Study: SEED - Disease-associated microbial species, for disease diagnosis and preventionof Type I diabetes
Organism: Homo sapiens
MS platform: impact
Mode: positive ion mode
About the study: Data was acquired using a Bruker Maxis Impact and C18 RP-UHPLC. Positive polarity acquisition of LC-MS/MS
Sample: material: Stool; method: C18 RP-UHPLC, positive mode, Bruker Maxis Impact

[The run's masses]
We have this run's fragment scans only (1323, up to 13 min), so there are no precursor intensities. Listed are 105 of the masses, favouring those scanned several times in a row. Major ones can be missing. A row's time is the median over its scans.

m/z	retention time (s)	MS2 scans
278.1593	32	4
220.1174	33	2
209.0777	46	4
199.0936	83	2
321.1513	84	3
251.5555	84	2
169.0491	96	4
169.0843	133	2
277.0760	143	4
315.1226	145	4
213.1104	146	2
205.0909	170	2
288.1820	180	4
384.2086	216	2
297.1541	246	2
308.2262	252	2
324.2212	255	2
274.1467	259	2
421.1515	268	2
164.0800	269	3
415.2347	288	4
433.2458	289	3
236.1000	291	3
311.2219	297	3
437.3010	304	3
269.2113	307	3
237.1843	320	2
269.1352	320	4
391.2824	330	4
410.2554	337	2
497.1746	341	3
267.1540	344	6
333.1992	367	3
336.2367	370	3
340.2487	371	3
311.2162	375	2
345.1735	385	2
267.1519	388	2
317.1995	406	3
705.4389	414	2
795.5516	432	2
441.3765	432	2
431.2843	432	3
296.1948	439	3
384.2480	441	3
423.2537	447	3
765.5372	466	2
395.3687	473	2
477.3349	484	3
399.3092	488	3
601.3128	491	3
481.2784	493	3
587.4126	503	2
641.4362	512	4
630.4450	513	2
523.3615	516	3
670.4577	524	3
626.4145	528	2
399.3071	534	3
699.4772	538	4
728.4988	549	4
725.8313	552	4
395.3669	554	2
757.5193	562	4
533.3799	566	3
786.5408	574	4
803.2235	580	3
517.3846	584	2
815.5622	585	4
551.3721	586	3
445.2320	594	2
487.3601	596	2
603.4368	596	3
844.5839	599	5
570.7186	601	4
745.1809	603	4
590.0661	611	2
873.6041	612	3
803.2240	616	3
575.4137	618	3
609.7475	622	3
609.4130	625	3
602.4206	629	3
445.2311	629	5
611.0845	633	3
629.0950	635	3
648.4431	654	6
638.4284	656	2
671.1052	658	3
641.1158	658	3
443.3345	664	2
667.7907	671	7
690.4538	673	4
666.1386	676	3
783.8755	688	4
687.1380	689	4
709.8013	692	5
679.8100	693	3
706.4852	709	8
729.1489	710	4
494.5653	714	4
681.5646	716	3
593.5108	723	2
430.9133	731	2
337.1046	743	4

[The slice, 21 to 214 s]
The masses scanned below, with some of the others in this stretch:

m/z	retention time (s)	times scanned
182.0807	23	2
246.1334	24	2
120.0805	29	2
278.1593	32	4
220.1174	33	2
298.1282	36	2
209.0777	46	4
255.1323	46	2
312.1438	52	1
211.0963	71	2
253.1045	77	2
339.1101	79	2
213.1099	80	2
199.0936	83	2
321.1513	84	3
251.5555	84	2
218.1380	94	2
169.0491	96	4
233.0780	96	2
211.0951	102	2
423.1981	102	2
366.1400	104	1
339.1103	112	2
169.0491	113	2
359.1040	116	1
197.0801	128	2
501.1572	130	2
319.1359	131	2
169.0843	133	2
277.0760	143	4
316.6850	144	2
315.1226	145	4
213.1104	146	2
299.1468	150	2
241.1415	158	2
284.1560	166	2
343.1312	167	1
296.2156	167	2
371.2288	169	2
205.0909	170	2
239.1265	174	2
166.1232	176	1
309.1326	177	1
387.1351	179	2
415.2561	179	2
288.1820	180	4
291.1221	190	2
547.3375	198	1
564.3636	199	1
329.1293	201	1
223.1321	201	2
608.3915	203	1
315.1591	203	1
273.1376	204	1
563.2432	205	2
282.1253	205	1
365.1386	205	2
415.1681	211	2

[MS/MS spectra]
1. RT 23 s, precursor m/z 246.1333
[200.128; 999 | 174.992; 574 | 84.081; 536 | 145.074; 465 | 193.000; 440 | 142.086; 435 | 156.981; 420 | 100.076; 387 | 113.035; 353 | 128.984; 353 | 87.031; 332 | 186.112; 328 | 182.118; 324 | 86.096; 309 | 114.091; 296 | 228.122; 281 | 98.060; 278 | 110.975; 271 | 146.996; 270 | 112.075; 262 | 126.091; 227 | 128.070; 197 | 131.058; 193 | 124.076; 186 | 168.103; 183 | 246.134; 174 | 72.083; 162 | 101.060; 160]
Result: Best ion formula, uncertain: C11H20NO5+.
Annotated peaks: m/z 246.134 C11H20NO5+ precursor; m/z 228.122 C11H18NO4+ loss of H2O; m/z 200.128 C10H18NO3+ loss of CH2O2; m/z 186.112 C9H16NO3+ loss of C2H4O2; m/z 182.118 C10H16NO2+ loss of CH2O2 + H2O; m/z 168.103 C9H14NO2+ loss of C2H6O3; m/z 142.086 C7H12NO2+ loss of C4H8O3; m/z 128.070 C6H10NO2+ loss of C5H10O3; m/z 126.091 C7H12NO+ loss of C4H8O4; m/z 124.076 C7H10NO+ loss of C4H10O4; m/z 114.091 C6H12NO+ loss of C5H8O4; m/z 112.075 C6H10NO+ loss of C5H10O4; m/z 101.060 C5H9O2+ loss of C6H11NO3; m/z 100.076 C5H10NO+ loss of C6H10O4; m/z 98.060 C5H8NO+ loss of C6H12O4; m/z 86.096 C5H12N+ loss of C6H8O5; m/z 84.081 C5H10N+ loss of C6H10O5

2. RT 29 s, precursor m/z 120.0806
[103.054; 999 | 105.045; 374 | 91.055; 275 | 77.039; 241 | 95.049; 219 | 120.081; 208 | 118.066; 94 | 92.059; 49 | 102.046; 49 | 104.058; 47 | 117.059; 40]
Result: Ion formula C8H10N+; adduct and structure open. Possibly formed in the source.
Annotated peaks: m/z 120.081 C8H10N+ precursor; m/z 103.054 C8H7+ loss of NH3; m/z 91.055 C7H7+ loss of CH3N; m/z 77.039 C6H5+ loss of C2H5N

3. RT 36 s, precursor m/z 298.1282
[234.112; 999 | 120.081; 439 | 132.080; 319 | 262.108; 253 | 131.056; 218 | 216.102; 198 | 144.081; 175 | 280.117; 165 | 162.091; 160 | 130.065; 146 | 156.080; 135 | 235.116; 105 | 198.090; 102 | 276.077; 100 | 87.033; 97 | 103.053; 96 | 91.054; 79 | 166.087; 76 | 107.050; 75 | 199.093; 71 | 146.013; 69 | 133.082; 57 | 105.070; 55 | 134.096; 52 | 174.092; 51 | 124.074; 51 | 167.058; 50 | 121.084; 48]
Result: Ion C14H20NO6+, likely [M+H]+ of C14H19NO6; structure open. Likely class: Carboxylic acids and derivatives.
Annotated peaks: m/z 280.117 C14H18NO5+ loss of H2O; m/z 262.108 C14H16NO4+ loss of 2 H2O; m/z 234.112 C13H16NO3+ loss of CH2O2 + H2O; m/z 216.102 C13H14NO2+; m/z 198.090 C13H12NO+; m/z 174.092 C11H12NO+ loss of C3H8O5; m/z 166.087 C9H12NO2+ loss of C5H8O4; m/z 162.091 C10H12NO+ loss of C4H8O5; m/z 156.080 C11H10N+; m/z 144.081 C10H10N+ loss of C4H10O6; m/z 134.096 C9H12N+ loss of C5H8O6; m/z 132.080 C9H10N+ loss of C5H10O6; m/z 130.065 C9H8N+ loss of C5H12O6; m/z 124.074 C7H10NO+ loss of C7H10O5; m/z 120.081 C8H10N+ loss of C6H10O6; m/z 107.050 C7H7O+ loss of C7H13NO5; m/z 105.070 C8H9+ loss of C6H11NO6; m/z 103.053 C8H7+ loss of C6H13NO6; m/z 91.054 C7H7+
Possible structures for C14H19NO6 [M+H]+ (probability): 28% O=C(O)C(Cc1ccccc1)NCC1(O)OCC(O)C1O; 5% O=CC(NC(Cc1ccccc1)C(=O)O)C(O)C(O)CO (in silico); 3% O=C(O)C(Cc1ccccc1)N=CC(O)C(O)C(O)CO (in silico); 64% other

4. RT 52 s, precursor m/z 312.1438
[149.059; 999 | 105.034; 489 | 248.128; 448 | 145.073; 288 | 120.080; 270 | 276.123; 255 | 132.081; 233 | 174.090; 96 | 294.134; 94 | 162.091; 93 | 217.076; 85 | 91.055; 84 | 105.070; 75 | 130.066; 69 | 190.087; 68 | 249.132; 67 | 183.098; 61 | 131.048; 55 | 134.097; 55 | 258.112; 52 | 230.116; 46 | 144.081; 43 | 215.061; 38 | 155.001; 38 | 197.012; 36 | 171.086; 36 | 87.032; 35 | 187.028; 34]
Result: Ion C15H22NO6+, likely [M+H]+ of C15H21NO6; structure open.
Annotated peaks: m/z 294.134 C15H20NO5+ loss of H2O; m/z 276.123 C15H18NO4+ loss of 2 H2O; m/z 258.112 C15H16NO3+ loss of 3 H2O; m/z 248.128 C14H18NO3+ loss of CH2O2 + H2O; m/z 230.116 C14H16NO2+; m/z 190.087 C11H12NO2+ loss of C4H10O4; m/z 174.090 C11H12NO+ loss of C4H10O5; m/z 162.091 C10H12NO+ loss of C5H10O5; m/z 149.059 C9H9O2+ loss of C6H13NO4; m/z 144.081 C10H10N+ loss of C5H12O6; m/z 134.097 C9H12N+ loss of C6H10O6; m/z 132.081 C9H10N+ loss of C6H12O6; m/z 131.048 C9H7O+ loss of C6H15NO5; m/z 130.066 C9H8N+ loss of C6H14O6; m/z 120.080 C8H10N+ loss of C7H12O6; m/z 105.070 C8H9+; m/z 105.034 C7H5O+; m/z 91.055 C7H7+

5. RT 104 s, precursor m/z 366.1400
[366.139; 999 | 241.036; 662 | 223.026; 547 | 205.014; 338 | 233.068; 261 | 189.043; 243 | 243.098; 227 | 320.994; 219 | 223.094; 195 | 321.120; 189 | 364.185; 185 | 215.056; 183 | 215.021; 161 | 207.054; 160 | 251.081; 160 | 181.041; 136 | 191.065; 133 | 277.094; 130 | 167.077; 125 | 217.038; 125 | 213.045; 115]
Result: Losses from the precursor: CH3NO to 321.120.

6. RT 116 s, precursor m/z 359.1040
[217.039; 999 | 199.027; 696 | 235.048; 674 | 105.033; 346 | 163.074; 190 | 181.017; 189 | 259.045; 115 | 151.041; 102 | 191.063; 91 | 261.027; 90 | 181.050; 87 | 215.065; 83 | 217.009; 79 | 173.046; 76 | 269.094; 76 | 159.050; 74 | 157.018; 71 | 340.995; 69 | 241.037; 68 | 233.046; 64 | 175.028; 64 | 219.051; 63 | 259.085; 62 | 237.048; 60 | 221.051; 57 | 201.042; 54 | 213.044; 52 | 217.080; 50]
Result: Candidate ion formulas, none certain: C18H16FN2O5+, score 0.09.

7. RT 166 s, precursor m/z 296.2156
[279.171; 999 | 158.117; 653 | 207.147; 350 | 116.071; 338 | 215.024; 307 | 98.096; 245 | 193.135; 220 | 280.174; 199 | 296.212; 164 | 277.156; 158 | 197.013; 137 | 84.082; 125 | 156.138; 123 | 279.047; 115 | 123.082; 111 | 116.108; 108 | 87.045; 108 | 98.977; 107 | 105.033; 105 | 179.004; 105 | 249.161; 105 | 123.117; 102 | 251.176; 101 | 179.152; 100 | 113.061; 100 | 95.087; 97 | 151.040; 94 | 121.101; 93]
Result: Low-mass fragments fit 121.101 C9H13+, 98.096 C6H12N+, 95.087 C7H11+, 87.045 C4H7O2+, 84.082 C5H10N+.

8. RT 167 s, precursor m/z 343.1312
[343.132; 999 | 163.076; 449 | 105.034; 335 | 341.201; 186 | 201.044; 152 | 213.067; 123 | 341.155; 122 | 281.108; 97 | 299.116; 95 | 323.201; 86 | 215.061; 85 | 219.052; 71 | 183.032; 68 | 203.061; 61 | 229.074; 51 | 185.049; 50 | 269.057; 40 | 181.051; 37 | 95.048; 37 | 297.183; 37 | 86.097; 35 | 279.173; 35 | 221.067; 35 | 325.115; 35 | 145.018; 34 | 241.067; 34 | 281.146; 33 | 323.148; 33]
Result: Best ion formula, uncertain: C13H24N2NaO5S+. The call may need more than this one scan.
Annotated peaks: m/z 343.132 C13H24N2NaO5S+ precursor; m/z 325.115 C13H22N2NaO4S+ loss of H2O; m/z 281.146 C12H22N2NaO4+ loss of CH2OS; m/z 281.108 C11H18N2NaO5+ loss of C2H6S; m/z 269.057 C9H14N2NaO4S+ loss of C4H10O; m/z 183.032 C5H11O5S+ loss of C8H13N2Na; m/z 105.034 C7H5O+; m/z 86.097 C5H12N+

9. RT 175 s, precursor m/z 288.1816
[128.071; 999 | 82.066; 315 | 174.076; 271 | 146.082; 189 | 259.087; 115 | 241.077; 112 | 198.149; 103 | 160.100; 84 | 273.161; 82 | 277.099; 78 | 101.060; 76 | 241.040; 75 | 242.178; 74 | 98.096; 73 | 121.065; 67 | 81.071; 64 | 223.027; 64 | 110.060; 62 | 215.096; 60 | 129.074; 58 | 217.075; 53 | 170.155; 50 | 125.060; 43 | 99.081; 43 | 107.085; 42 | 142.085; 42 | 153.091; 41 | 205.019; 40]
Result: Best ion formula, uncertain: C14H26NO5+. Likely class: Carboxylic acids and derivatives.
Annotated peaks: m/z 198.149 C11H20NO2+ loss of C3H6O3; m/z 174.076 C7H12NO4+ loss of C7H14O; m/z 170.155 C10H20NO+ loss of C4H6O4; m/z 153.091 C9H13O2+ loss of C5H13NO3; m/z 146.082 C6H12NO3+ loss of C8H14O2; m/z 142.085 C7H12NO2+ loss of C7H14O3; m/z 128.071 C6H10NO2+ loss of C8H16O3; m/z 125.060 C7H9O2+ loss of C7H17NO3; m/z 121.065 C8H9O+; m/z 110.060 C6H8NO+ loss of C8H18O4; m/z 107.085 C8H11+ loss of C6H15NO5; m/z 101.060 C5H9O2+ loss of C9H17NO3; m/z 99.081 C6H11O+ loss of C8H15NO4; m/z 98.096 C6H12N+ loss of C8H14O5; m/z 82.066 C5H8N+; m/z 81.071 C6H9+

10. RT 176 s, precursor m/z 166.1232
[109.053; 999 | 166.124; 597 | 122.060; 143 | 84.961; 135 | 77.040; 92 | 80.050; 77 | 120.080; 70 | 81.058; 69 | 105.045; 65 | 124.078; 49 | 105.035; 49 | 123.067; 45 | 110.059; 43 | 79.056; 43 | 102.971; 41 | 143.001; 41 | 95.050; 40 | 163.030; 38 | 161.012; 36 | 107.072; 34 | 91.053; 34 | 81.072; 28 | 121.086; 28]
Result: Ion formula C10H16NO+; adduct and structure open.
Annotated peaks: m/z 166.124 C10H16NO+ precursor; m/z 122.060 C7H8NO+ loss of C3H8; m/z 120.080 C8H10N+ loss of C2H6O; m/z 95.050 C6H7O+ loss of C4H9N; m/z 80.050 C5H6N+ loss of C5H10O; m/z 77.040 C6H5+ loss of C4H11NO

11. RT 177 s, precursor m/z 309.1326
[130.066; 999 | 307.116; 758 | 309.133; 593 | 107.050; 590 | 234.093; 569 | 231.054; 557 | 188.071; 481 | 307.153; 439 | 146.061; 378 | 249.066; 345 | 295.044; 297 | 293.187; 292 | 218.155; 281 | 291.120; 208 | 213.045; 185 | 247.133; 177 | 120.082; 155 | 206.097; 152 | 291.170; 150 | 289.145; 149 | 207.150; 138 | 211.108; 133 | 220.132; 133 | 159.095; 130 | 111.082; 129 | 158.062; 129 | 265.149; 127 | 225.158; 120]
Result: Losses from the precursor: H2O to 291.120.

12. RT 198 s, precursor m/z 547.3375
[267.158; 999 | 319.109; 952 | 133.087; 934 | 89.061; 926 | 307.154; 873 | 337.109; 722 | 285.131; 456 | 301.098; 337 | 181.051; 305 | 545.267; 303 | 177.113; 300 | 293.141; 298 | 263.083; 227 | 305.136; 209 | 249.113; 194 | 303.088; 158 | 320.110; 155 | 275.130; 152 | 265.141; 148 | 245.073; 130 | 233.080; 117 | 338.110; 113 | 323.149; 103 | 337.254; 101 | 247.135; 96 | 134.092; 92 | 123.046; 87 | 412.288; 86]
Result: [M+H]+ of C24H50O13, probably dodecaethylene glycol, OCCOCCOCCOCCOCCOCCOCCOCCOCCOCCOCCOCCO. Likely class: Organooxygen compounds.
Annotated peaks: m/z 337.254 C17H37O6+; m/z 303.088 C9H19O11+; m/z 293.141 C16H21O5+; m/z 285.131 C14H21O6+; m/z 275.130 C16H19O4+; m/z 267.158 C15H23O4+; m/z 265.141 C15H21O4+; m/z 249.113 C14H17O4+; m/z 247.135 C15H19O3+; m/z 233.080 C13H13O4+; m/z 181.051 C9H9O4+; m/z 177.113 C8H17O4+ from *CCOCCOCCOCCO; m/z 133.087 C6H13O3+ from *CCOCCOCCO; m/z 123.046 C7H7O2+; m/z 89.061 C4H9O2+ from *CCOCCO
Possible structures for C24H50O13 [M+H]+ (probability): 77% dodecaethylene glycol, OCCOCCOCCOCCOCCOCCOCCOCCOCCOCCOCCOCCO; 23% other

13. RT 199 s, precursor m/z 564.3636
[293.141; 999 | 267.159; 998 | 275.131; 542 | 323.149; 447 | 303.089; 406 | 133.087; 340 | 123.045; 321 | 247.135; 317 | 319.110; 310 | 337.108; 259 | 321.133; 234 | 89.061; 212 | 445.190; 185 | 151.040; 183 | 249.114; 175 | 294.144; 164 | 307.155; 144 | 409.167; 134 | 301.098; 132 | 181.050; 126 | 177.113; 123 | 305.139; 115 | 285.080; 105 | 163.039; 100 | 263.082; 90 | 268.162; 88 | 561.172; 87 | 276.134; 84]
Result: Comes out with scan 12, and the two masses fit one molecule, C24H50O13, as [M+H]+ there and [M+NH4]+ here. So this ion is probably C24H54NO13+.
Annotated peaks: m/z 307.155 C17H23O5+; m/z 305.139 C17H21O5+; m/z 303.089 C9H19O11+; m/z 285.080 C9H17O10+; m/z 267.159 C15H23O4+; m/z 181.050 C9H9O4+; m/z 177.113 C8H17O4+; m/z 163.039 C9H7O3+; m/z 151.040 C8H7O3+; m/z 133.087 C6H13O3+; m/z 123.045 C7H7O2+; m/z 89.061 C4H9O2+

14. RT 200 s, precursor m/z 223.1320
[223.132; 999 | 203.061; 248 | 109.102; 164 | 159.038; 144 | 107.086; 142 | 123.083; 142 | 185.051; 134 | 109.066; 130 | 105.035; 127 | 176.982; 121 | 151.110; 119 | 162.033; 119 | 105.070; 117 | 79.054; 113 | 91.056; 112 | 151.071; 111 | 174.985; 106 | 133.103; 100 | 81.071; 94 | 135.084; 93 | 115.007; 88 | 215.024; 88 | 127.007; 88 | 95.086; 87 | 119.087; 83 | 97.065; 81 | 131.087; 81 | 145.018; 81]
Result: Best ion formula, uncertain: C13H19O3+. A better scan would help confirm this.

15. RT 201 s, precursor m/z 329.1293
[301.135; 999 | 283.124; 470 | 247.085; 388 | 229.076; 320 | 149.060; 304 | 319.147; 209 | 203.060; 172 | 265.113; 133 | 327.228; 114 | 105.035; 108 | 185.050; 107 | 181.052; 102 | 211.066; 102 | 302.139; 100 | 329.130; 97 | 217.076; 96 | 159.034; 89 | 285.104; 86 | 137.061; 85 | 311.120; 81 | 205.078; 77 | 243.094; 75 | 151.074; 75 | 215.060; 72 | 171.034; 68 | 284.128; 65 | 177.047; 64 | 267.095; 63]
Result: Candidate ion formulas, none certain: C18H18FN2O3+, score 0.61; C19H22O3P+, score 0.13. Top candidate: [M+H]+ of C18H17FN2O3. Under C18H18FN2O3+: assigned product ions: 311.120 C18H16FN2O2+, 301.135 C17H18FN2O2+, 285.104 C16H14FN2O2+, 283.124 C17H16FN2O+, 267.095 C16H12FN2O+, 265.113 C17H14FN2+, 211.066 C13H8FN2+, 205.078 C11H10FN2O+, 203.060 C11H8FN2O+, 185.050 C11H6FN2+, 177.047 C9H6FN2O+, 159.034 C9H4FN2+. Losses from the precursor: CO to 301.135, CH2O2 to 283.124, CH2O2 + H2O to 265.113.

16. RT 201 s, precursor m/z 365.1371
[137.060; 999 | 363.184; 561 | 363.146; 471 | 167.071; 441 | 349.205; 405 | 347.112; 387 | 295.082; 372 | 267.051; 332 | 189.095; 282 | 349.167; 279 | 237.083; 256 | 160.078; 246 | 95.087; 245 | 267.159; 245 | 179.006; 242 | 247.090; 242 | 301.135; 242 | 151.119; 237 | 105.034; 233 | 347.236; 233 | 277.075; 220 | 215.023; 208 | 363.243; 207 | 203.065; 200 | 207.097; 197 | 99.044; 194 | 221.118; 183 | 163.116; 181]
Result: Losses from the precursor: H3PO4 to 267.159. Low-mass fragments fit 95.087 C7H11+.

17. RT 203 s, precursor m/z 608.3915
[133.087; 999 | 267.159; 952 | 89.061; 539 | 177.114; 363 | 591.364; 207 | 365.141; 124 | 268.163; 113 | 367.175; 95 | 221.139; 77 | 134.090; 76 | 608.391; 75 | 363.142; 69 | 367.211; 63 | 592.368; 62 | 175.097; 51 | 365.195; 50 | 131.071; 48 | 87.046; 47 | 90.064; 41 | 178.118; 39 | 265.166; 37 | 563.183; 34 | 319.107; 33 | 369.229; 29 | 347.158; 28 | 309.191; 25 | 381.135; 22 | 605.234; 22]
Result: Ion formula C26H58NO14+; adduct and structure open. Likely class: Organooxygen compounds.
Annotated peaks: m/z 608.391 C26H58NO14+ precursor; m/z 591.364 C26H55O14+ loss of NH3; m/z 267.159 C15H23O4+; m/z 221.139 C10H21O5+; m/z 175.097 C8H15O4+; m/z 133.087 C6H13O3+; m/z 131.071 C6H11O3+; m/z 89.061 C4H9O2+

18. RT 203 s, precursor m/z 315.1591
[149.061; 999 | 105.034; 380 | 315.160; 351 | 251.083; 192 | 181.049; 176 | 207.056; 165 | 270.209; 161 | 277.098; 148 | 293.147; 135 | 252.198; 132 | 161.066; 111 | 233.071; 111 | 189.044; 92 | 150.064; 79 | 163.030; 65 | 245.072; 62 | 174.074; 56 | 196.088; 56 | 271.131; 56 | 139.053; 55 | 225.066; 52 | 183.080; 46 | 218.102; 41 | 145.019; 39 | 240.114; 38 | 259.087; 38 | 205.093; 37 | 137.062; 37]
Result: Best ion formula, uncertain: C19H23O4+.
Annotated peaks: m/z 315.160 C19H23O4+ precursor; m/z 271.131 C17H19O3+ loss of C2H4O; m/z 183.080 C13H11O+ loss of C6H12O3; m/z 181.049 C9H9O4+ loss of C10H14; m/z 149.061 C9H9O2+ loss of C10H14O2; m/z 139.053 C11H7+ loss of C8H16O4; m/z 105.034 C7H5O+

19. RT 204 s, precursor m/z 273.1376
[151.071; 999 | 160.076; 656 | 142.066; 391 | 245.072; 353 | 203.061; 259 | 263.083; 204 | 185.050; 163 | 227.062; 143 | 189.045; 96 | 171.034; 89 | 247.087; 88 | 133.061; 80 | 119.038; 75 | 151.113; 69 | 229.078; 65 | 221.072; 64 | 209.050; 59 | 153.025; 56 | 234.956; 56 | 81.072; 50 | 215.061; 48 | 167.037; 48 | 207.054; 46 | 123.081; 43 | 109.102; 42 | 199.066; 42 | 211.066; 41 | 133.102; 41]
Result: Low-mass fragments fit 151.113 C10H15O+, 81.072 C6H9+.

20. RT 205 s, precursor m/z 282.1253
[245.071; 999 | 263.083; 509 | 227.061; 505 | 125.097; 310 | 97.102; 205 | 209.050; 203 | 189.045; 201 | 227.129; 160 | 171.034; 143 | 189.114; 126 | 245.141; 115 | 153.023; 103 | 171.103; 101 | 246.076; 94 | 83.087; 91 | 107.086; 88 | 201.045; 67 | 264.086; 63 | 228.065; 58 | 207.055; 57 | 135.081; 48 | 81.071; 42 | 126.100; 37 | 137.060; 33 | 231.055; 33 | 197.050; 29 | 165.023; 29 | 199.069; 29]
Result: Candidate ion formulas, none certain: C16H16N3O2+, score 0.10. Low-mass fragments fit 107.086 C8H11+, 97.102 C7H13+, 83.087 C6H11+.

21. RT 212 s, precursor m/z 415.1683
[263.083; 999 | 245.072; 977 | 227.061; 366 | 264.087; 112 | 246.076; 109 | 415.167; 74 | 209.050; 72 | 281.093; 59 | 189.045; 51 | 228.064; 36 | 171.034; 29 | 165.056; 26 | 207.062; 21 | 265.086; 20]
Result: Candidate ion formulas, none certain: C22H27N2O4S+, score 0.50.

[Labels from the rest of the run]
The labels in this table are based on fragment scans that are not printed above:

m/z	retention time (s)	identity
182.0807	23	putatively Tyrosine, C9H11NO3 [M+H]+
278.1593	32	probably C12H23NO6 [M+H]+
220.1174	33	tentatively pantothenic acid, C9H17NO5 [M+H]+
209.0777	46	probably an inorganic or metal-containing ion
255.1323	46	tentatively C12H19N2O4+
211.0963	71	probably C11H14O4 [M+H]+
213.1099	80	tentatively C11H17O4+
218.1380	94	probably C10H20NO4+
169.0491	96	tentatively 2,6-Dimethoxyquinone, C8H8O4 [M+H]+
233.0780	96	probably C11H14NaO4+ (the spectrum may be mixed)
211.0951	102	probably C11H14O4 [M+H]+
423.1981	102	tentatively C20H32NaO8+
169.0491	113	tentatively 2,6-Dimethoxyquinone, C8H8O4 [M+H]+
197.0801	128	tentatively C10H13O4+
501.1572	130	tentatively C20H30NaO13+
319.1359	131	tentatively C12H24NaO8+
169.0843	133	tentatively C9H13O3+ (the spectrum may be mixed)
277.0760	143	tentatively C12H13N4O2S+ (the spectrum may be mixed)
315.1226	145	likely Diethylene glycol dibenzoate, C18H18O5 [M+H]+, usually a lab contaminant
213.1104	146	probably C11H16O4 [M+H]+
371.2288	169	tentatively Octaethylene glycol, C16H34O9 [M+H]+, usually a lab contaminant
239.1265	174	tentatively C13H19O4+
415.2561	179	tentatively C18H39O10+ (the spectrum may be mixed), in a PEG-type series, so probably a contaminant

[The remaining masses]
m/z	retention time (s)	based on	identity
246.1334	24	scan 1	tentatively C11H20NO5+
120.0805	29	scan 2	C8H10N+
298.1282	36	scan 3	probably C14H19NO6 [M+H]+
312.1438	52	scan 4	probably C15H21NO6 [M+H]+
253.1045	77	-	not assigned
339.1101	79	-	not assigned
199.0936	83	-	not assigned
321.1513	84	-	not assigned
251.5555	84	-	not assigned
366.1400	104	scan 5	not assigned
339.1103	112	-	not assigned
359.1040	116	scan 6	not assigned
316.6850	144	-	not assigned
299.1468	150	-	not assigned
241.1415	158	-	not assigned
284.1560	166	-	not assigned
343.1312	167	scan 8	tentatively C13H24N2NaO5S+
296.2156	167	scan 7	not assigned
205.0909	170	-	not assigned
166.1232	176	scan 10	C10H16NO+
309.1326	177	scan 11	not assigned
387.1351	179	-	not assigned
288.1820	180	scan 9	tentatively C14H26NO5+
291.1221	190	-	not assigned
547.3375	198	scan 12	likely dodecaethylene glycol, C24H50O13 [M+H]+, usually a lab contaminant
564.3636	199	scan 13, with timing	probably [M+NH4]+ of the molecule that gives 547.3375 (likely dodecaethylene glycol), usually a lab contaminant
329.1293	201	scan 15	not assigned
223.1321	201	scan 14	tentatively C13H19O3+
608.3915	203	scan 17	C26H58NO14+
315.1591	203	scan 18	tentatively C19H23O4+
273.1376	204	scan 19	not assigned
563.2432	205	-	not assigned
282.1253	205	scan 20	not assigned
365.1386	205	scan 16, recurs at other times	not assigned (perhaps background, or a peak's tail)
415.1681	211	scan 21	not assigned

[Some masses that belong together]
- At 198 s, 2 masses probably come from one molecule, likely dodecaethylene glycol (C24H50O13), usually a lab contaminant: 547.3375 [M+H]+ and 564.3636 [M+NH4]+.